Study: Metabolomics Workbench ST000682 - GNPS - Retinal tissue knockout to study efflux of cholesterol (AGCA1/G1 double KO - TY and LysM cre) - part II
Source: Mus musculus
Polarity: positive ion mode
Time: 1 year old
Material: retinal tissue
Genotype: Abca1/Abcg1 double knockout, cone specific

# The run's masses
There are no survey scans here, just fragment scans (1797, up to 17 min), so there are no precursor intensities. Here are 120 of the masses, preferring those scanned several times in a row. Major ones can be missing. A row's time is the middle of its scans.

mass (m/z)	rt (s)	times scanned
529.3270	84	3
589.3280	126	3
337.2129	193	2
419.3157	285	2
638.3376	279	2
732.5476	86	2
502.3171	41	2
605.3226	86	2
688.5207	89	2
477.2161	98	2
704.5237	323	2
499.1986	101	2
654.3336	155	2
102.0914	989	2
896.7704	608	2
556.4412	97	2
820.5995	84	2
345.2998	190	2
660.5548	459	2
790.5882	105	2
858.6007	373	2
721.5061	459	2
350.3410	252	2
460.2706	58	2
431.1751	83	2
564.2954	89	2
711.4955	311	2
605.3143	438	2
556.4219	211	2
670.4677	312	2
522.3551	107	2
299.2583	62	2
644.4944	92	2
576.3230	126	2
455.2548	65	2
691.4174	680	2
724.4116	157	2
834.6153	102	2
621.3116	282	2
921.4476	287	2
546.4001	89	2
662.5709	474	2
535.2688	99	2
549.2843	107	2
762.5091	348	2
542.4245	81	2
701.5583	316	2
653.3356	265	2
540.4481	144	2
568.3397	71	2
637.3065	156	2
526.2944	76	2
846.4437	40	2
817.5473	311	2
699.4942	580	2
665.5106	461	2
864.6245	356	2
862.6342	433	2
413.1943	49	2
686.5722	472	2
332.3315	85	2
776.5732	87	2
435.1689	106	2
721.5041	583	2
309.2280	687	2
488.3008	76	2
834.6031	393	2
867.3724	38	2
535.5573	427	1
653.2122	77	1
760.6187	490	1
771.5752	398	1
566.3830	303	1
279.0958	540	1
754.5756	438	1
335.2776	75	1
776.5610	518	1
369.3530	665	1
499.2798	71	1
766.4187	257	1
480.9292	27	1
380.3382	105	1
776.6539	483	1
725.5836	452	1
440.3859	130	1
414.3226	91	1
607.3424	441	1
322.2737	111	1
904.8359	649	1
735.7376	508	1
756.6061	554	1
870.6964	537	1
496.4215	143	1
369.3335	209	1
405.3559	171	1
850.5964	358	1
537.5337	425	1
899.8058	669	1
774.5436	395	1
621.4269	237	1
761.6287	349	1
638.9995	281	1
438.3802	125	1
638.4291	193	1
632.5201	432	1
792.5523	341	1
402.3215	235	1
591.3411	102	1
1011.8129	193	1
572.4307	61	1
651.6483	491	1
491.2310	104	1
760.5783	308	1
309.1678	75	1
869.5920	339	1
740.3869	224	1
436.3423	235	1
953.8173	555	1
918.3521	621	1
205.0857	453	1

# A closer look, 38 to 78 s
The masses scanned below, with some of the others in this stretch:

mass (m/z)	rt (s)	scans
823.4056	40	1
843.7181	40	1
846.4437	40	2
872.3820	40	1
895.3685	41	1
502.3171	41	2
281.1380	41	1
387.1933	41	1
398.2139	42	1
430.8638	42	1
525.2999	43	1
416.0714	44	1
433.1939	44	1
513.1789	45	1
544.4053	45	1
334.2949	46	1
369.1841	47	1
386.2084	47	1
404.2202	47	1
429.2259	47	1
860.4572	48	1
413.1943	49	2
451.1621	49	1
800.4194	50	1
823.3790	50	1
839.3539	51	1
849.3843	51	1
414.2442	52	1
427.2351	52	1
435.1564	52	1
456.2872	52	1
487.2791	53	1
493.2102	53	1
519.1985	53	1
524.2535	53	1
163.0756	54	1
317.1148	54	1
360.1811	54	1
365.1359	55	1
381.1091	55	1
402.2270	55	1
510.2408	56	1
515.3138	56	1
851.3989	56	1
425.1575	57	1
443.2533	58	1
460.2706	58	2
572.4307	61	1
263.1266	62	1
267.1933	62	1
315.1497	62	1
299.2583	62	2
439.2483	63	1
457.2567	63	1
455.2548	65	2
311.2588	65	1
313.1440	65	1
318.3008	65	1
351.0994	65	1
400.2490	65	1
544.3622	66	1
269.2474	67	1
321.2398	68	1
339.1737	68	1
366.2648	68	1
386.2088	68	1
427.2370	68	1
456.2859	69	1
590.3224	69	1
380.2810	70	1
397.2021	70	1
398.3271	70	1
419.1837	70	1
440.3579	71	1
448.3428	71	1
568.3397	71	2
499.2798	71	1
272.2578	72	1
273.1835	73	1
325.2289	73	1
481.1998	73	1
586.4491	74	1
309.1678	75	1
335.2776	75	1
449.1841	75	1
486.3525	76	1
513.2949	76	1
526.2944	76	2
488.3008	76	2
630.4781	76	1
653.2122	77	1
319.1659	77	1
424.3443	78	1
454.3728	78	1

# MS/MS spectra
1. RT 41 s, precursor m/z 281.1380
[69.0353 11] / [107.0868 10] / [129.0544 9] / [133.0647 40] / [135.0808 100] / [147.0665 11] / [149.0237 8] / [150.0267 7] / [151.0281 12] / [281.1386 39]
The ion is C15H21O5+. A better scan would help confirm this.

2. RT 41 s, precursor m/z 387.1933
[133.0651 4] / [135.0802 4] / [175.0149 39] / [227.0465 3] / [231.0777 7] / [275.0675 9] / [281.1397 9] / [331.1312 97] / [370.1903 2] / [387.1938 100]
Tentative composition C21H27N2O5+. A better scan would help confirm this.

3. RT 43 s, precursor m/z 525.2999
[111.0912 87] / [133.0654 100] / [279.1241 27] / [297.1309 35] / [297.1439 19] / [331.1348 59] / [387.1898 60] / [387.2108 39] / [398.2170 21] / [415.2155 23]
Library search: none. No formula scored well. Fragments with one fitting formula: 111.0912 C6H11N2+.

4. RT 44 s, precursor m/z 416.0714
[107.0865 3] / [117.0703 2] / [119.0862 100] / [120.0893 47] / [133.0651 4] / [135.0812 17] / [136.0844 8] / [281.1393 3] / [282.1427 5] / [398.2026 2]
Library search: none. Tentative formulas, best first: C16H16F2N3O6S+ 0.16. Fragments with one fitting formula: 135.0812 C9H11O+, 119.0862 C9H11+.

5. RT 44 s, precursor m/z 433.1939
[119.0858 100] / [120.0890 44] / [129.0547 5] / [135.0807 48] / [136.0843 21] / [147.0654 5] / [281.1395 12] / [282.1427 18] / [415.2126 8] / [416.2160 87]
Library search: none. No formula scored well. Fragments with one fitting formula: 135.0807 C9H11O+, 119.0858 C9H11+.

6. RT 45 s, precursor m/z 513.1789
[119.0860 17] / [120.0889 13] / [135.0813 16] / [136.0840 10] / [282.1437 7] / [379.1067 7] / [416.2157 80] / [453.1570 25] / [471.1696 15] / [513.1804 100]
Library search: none. No formula scored well. Mass differences fit C2H2O to 471.1696, C2H4O2 to 453.1570. Fragments with one fitting formula: 135.0813 C9H11O+, 119.0860 C9H11+.

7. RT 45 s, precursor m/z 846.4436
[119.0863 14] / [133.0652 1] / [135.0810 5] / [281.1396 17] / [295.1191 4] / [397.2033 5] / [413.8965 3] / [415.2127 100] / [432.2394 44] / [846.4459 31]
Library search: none. No formula scored well. Fragments with one fitting formula: 135.0810 C9H11O+, 119.0863 C9H11+.

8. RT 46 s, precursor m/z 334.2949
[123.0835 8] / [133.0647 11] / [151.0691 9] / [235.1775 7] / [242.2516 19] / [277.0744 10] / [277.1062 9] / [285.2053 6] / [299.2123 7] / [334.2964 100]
Tentative composition C18H40NO4+. A better scan would help confirm this.

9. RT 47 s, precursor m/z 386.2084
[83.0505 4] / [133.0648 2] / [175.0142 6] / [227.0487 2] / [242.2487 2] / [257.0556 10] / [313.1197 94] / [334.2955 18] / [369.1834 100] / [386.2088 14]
Assigned ions: 369.1834 C19H30O5P+, 313.1197 C15H22O5P+. Tentative composition C19H33NO5P+.

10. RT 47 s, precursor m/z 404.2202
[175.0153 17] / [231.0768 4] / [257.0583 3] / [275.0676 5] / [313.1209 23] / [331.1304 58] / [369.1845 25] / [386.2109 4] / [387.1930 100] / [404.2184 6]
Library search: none. Tentative formulas, best first: C24H31NNaO3+ 0.15. Mass differences fit NH3 to 387.1930, H2O + NH3 to 369.1845.

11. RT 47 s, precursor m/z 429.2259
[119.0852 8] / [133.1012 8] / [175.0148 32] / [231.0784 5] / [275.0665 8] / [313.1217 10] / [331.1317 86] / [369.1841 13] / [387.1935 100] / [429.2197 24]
Tentative composition C25H33O6+. A better scan would help confirm this. Much of the strong signal is not assigned to this ion.

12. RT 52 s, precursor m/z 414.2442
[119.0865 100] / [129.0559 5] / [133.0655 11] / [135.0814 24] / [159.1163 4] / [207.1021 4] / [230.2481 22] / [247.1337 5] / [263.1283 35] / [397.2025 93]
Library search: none. No formula scored well. Fragments with one fitting formula: 135.0814 C9H11O+, 119.0865 C9H11+.

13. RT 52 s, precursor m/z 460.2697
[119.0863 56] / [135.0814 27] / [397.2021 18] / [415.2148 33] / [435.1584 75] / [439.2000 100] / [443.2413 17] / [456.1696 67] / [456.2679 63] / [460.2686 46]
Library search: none. No formula scored well. Mass differences fit NH3 to 443.2413. Fragments with one fitting formula: 135.0814 C9H11O+, 119.0863 C9H11+.

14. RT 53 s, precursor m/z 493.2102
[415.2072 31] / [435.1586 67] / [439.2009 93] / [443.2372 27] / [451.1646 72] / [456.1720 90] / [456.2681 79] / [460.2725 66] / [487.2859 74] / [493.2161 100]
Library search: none. No formula scored well. Mass differences fit C3H6 to 451.1646.

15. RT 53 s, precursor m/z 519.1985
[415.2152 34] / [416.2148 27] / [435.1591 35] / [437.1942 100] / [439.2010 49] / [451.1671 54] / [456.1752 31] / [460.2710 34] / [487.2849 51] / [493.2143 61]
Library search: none. No formula scored well.

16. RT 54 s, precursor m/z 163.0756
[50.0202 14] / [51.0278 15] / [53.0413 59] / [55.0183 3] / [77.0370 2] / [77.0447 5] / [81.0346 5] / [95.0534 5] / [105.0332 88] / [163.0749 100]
The ion is C10H11O2+. A better scan would help confirm this.

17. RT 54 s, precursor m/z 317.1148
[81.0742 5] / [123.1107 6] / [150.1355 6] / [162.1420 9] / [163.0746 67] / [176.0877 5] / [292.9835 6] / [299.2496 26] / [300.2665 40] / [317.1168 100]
The ion is C16H22KO4+. A better scan would help confirm this.

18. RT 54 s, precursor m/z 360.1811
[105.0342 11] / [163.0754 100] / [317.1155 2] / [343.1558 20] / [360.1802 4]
Fragments: 343.1558 C20H23O5+, 163.0754 C10H11O2+, 105.0342 C7H5O+. [M+NH4]+ of C20H22O5; a weak lead is Di(propylene glycol) dibenzoate, CC(COCC(C)OC(=O)c1ccccc1)OC(=O)c1ccccc1 or something close to it.
Possible structures for C20H22O5 [M+NH4]+ (probability):
0.40 Di(propylene glycol) dibenzoate, CC(COCC(C)OC(=O)c1ccccc1)OC(=O)c1ccccc1
0.08 3-(3-benzoyloxypropoxy)propyl benzoate, O=C(OCCCOCCCOC(=O)c1ccccc1)c1ccccc1
0.04 2-(2-benzoyloxypropoxy)propyl benzoate, CC(COC(=O)c1ccccc1)OCC(C)OC(=O)c1ccccc1
0.03 2-(1-benzoyloxypropan-2-yloxy)propyl benzoate, CC(COC(=O)c1ccccc1)OC(C)COC(=O)c1ccccc1
0.45 none of these

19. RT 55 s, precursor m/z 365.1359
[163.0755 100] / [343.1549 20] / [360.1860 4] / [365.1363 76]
Elutes with scan 18, and the two masses fit one molecule, C20H22O5, as [M+NH4]+ there and [M+Na]+ here. [M+Na]+ of C20H22O5; a weak lead is Di(propylene glycol) dibenzoate, CC(COCC(C)OC(=O)c1ccccc1)OC(=O)c1ccccc1 or something close to it. Another ion of the same compound would help confirm this.

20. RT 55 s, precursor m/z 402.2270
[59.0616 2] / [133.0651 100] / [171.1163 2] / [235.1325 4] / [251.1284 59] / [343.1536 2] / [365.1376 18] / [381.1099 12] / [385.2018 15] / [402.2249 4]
Tentative composition C23H32NO5+.

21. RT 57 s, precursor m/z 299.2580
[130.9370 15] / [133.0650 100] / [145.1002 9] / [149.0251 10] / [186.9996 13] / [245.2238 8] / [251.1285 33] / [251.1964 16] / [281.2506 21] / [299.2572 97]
Tentative composition C18H35O3+.

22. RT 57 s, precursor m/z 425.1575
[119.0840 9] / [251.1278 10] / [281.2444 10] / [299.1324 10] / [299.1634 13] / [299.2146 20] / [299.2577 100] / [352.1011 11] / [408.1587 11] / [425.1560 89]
Tentative composition C22H26NaO7+. Much of the strong signal is not assigned to this ion.

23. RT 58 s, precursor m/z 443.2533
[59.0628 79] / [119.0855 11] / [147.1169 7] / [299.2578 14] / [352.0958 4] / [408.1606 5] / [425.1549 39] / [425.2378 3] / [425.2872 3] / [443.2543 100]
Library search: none. No formula scored well. Fragments with one fitting formula: 147.1169 C11H15+, 119.0855 C9H11+.

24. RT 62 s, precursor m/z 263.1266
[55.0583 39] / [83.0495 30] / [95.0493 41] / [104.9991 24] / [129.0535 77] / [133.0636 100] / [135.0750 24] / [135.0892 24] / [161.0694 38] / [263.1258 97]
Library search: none. No formula scored well. Fragments with one fitting formula: 83.0495 C5H7O+.

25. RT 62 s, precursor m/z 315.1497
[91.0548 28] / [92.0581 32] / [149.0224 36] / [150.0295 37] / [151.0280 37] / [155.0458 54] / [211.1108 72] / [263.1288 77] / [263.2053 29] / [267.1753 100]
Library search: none. No formula scored well. Fragments with one fitting formula: 91.0548 C7H7+. Possible markers: 91.0548 (benzyl or tropylium).

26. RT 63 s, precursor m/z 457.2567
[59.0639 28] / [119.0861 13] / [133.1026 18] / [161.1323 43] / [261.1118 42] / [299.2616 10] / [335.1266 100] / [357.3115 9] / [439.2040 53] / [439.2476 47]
Tentative composition C25H38NaO6+.

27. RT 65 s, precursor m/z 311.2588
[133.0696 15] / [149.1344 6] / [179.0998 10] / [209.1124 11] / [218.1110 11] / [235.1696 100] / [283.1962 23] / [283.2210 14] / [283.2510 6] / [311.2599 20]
Tentative composition C19H35O3+. A better scan would help confirm this. Much of the strong signal is not assigned to this ion.

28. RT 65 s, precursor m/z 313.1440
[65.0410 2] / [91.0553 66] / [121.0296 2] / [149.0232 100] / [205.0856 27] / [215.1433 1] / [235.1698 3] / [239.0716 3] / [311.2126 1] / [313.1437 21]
Likely Benzyl butyl phthalate, CCCCOC(=O)c1ccccc1C(=O)OCc1ccccc1 or a close isomer (C19H20O4, [M+H]+). Likely class: Benzene and substituted derivatives.
Possible structures for C19H20O4 [M+H]+ (probability):
0.45 Benzyl butyl phthalate, CCCCOC(=O)c1ccccc1C(=O)OCc1ccccc1
0.55 none of these

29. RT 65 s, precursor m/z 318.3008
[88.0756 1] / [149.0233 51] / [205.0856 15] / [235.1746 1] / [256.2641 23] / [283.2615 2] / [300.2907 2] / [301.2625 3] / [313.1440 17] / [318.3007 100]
The ion is C18H40NO3+.

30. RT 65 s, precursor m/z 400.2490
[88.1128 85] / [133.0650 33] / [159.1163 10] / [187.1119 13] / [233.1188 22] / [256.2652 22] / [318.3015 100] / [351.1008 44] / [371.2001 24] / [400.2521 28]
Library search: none. No formula scored well. Fragments with one fitting formula: 159.1163 C12H15+, 88.1128 C5H14N+.

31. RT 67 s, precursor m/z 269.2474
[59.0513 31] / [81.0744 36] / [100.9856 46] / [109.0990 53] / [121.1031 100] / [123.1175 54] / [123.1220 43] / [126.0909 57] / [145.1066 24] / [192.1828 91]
Tentative composition C17H33O2+. Much of the strong signal is not assigned to this ion.

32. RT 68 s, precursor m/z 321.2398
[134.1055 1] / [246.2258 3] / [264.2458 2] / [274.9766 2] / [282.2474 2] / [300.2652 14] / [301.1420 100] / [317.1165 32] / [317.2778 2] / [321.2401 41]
The ion is C18H34NaO3+. Another ion of the same compound would help confirm this. Much of the strong signal is not assigned to this ion.

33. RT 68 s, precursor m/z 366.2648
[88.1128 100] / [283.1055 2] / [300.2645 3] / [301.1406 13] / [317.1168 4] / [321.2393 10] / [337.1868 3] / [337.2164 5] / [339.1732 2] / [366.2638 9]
Tentative composition C21H36NO4+. A better scan would help confirm this.

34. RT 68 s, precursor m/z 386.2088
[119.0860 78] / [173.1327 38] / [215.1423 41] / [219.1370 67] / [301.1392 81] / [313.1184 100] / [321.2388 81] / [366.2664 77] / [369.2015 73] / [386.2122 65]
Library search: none. No formula scored well. Fragments with one fitting formula: 173.1327 C13H17+, 119.0860 C9H11+.

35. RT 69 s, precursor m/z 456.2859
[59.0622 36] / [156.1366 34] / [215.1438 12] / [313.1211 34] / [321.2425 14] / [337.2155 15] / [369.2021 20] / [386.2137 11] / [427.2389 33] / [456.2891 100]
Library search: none. No formula scored well.

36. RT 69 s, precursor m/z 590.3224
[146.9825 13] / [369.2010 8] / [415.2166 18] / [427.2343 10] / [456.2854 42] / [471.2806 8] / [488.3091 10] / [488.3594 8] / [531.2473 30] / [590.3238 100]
Tentatively the lipid LPC 22:6 (C30H50NO7P, [M+Na]+). A better scan would help confirm this.

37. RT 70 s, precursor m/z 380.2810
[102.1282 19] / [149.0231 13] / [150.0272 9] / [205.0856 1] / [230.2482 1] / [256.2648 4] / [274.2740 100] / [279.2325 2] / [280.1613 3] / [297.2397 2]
Tentative composition C22H38NO4+. A better scan would help confirm this.

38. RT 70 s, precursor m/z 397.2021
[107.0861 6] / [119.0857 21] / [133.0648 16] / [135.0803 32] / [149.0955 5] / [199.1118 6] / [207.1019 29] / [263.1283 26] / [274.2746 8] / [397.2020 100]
Tentative composition C24H29O5+.
Possible structures for C24H30O6 [M+H-H2O]+ (probability):
0.10 Dimethyldibenzylidene sorbitol, Cc1ccc(C2OC3COC(c4ccc(C)c(C)c4)OC3C(C(O)CO)O2)cc1C
0.03 Cc1cc(C)cc(C2OC3COC(c4cc(C)cc(C)c4)OC3C(C(O)CO)O2)c1
0.87 none of these

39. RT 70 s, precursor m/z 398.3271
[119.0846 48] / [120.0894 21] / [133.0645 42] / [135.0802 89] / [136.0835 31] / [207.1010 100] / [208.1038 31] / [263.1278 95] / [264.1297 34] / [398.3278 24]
Peaks explained: 207.1010 C12H15O3+, 135.0802 C9H11O+, 119.0846 C9H11+. Tentative composition C23H44NO4+.

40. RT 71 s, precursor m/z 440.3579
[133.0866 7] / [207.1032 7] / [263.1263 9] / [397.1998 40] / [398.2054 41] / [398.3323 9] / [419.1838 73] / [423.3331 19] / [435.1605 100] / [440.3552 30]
Tentative composition C22H50NO7+. A better scan would help confirm this. Much of the strong signal is not assigned to this ion.

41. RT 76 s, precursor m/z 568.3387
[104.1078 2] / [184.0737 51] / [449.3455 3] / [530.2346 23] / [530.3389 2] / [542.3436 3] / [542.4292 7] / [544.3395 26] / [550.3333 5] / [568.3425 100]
Appears at about the same time as scan 36, and the two masses fit one molecule, C30H50NO7P, as [M+Na]+ there and [M+H]+ here. Level 3: LPC 22:6 | C30H50NO7P | [M+H]+. The chain is known only by its carbons and double bonds.

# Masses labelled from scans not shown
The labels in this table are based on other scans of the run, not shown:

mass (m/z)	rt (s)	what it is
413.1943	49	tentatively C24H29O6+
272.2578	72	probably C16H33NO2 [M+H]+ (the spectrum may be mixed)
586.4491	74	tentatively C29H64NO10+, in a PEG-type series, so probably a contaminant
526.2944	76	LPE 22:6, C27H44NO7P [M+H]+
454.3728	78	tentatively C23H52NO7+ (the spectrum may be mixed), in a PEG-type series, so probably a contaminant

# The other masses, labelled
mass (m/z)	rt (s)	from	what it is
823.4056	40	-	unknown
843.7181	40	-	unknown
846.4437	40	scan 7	unknown
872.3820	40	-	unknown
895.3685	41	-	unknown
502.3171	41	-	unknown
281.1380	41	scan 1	probably C15H21O5+
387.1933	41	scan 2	tentatively C21H27N2O5+
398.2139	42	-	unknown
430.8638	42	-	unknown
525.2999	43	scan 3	unknown
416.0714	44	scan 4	unknown
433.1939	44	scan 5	unknown
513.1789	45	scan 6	unknown
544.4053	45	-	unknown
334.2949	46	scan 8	tentatively C18H40NO4+
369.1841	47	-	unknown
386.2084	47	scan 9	tentatively C19H33NO5P+
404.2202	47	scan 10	unknown
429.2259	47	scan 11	tentatively C25H33O6+ (the spectrum may be mixed)
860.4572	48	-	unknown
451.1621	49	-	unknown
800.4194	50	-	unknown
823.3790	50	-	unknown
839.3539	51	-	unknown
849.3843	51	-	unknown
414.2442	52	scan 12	unknown
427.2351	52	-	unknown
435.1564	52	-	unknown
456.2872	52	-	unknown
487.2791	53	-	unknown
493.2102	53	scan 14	unknown
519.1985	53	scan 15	unknown
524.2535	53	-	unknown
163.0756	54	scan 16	probably C10H11O2+
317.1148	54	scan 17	probably C16H22KO4+
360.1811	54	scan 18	tentatively Di(propylene glycol) dibenzoate or an isomer, C20H22O5 [M+NH4]+, usually a lab contaminant
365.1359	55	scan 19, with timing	probably [M+Na]+ of the molecule that gives 360.1811 (tentatively Di(propylene glycol) dibenzoate or an isomer), usually a lab contaminant
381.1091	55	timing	probably [M+K]+ of the molecule that gives 360.1811 (tentatively Di(propylene glycol) dibenzoate or an isomer), usually a lab contaminant
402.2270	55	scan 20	tentatively C23H32NO5+
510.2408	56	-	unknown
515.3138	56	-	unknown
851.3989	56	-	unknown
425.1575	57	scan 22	tentatively C22H26NaO7+ (the spectrum may be mixed)
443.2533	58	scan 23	unknown
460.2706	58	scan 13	unknown
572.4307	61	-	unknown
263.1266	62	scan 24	unknown
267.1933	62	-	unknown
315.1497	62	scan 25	unknown
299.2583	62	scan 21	tentatively C18H35O3+
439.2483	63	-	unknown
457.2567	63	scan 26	tentatively C25H38NaO6+
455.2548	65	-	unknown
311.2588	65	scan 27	tentatively C19H35O3+ (the spectrum may be mixed)
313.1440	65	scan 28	likely Benzyl butyl phthalate or an isomer, C19H20O4 [M+H]+, usually a lab contaminant
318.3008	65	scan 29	probably C18H40NO3+
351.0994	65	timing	probably [M+K]+ of the molecule that gives 313.1440 (likely Benzyl butyl phthalate or an isomer), usually a lab contaminant
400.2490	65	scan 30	unknown
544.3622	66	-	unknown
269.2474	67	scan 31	tentatively C17H33O2+ (the spectrum may be mixed)
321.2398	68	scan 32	probably C18H34NaO3+ (the spectrum may be mixed)
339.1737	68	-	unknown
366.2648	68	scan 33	tentatively C21H36NO4+
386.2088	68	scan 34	unknown
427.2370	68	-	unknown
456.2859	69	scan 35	unknown
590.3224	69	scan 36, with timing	probably [M+Na]+ of the molecule that gives 568.3397 (LPC 22:6)
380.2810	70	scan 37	tentatively C22H38NO4+
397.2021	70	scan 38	tentatively C24H29O5+
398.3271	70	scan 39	tentatively C23H44NO4+
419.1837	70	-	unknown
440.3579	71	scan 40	tentatively C22H50NO7+ (the spectrum may be mixed)
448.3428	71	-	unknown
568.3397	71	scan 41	LPC 22:6, C30H50NO7P [M+H]+
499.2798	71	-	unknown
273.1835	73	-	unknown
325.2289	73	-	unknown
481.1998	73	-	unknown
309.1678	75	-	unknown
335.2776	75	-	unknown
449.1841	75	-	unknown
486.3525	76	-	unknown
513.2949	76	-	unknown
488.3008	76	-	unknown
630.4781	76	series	probably a PEG-type polymer or detergent, one of a series with steps of C2H4O
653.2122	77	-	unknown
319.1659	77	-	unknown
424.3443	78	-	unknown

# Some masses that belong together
- At 54 s, 3 masses probably come from one molecule, tentatively Di(propylene glycol) dibenzoate or an isomer (C20H22O5), usually a lab contaminant: 360.1811 [M+NH4]+, 365.1359 [M+Na]+ and 381.1091 [M+K]+.
- At 65 s, 2 masses probably come from one molecule, likely Benzyl butyl phthalate or an isomer (C19H20O4), usually a lab contaminant: 313.1440 [M+H]+ and 351.0994 [M+K]+.
- At 71 s, 2 masses probably come from one molecule, LPC 22:6 (C30H50NO7P): 568.3397 [M+H]+ and 590.3224 [M+Na]+.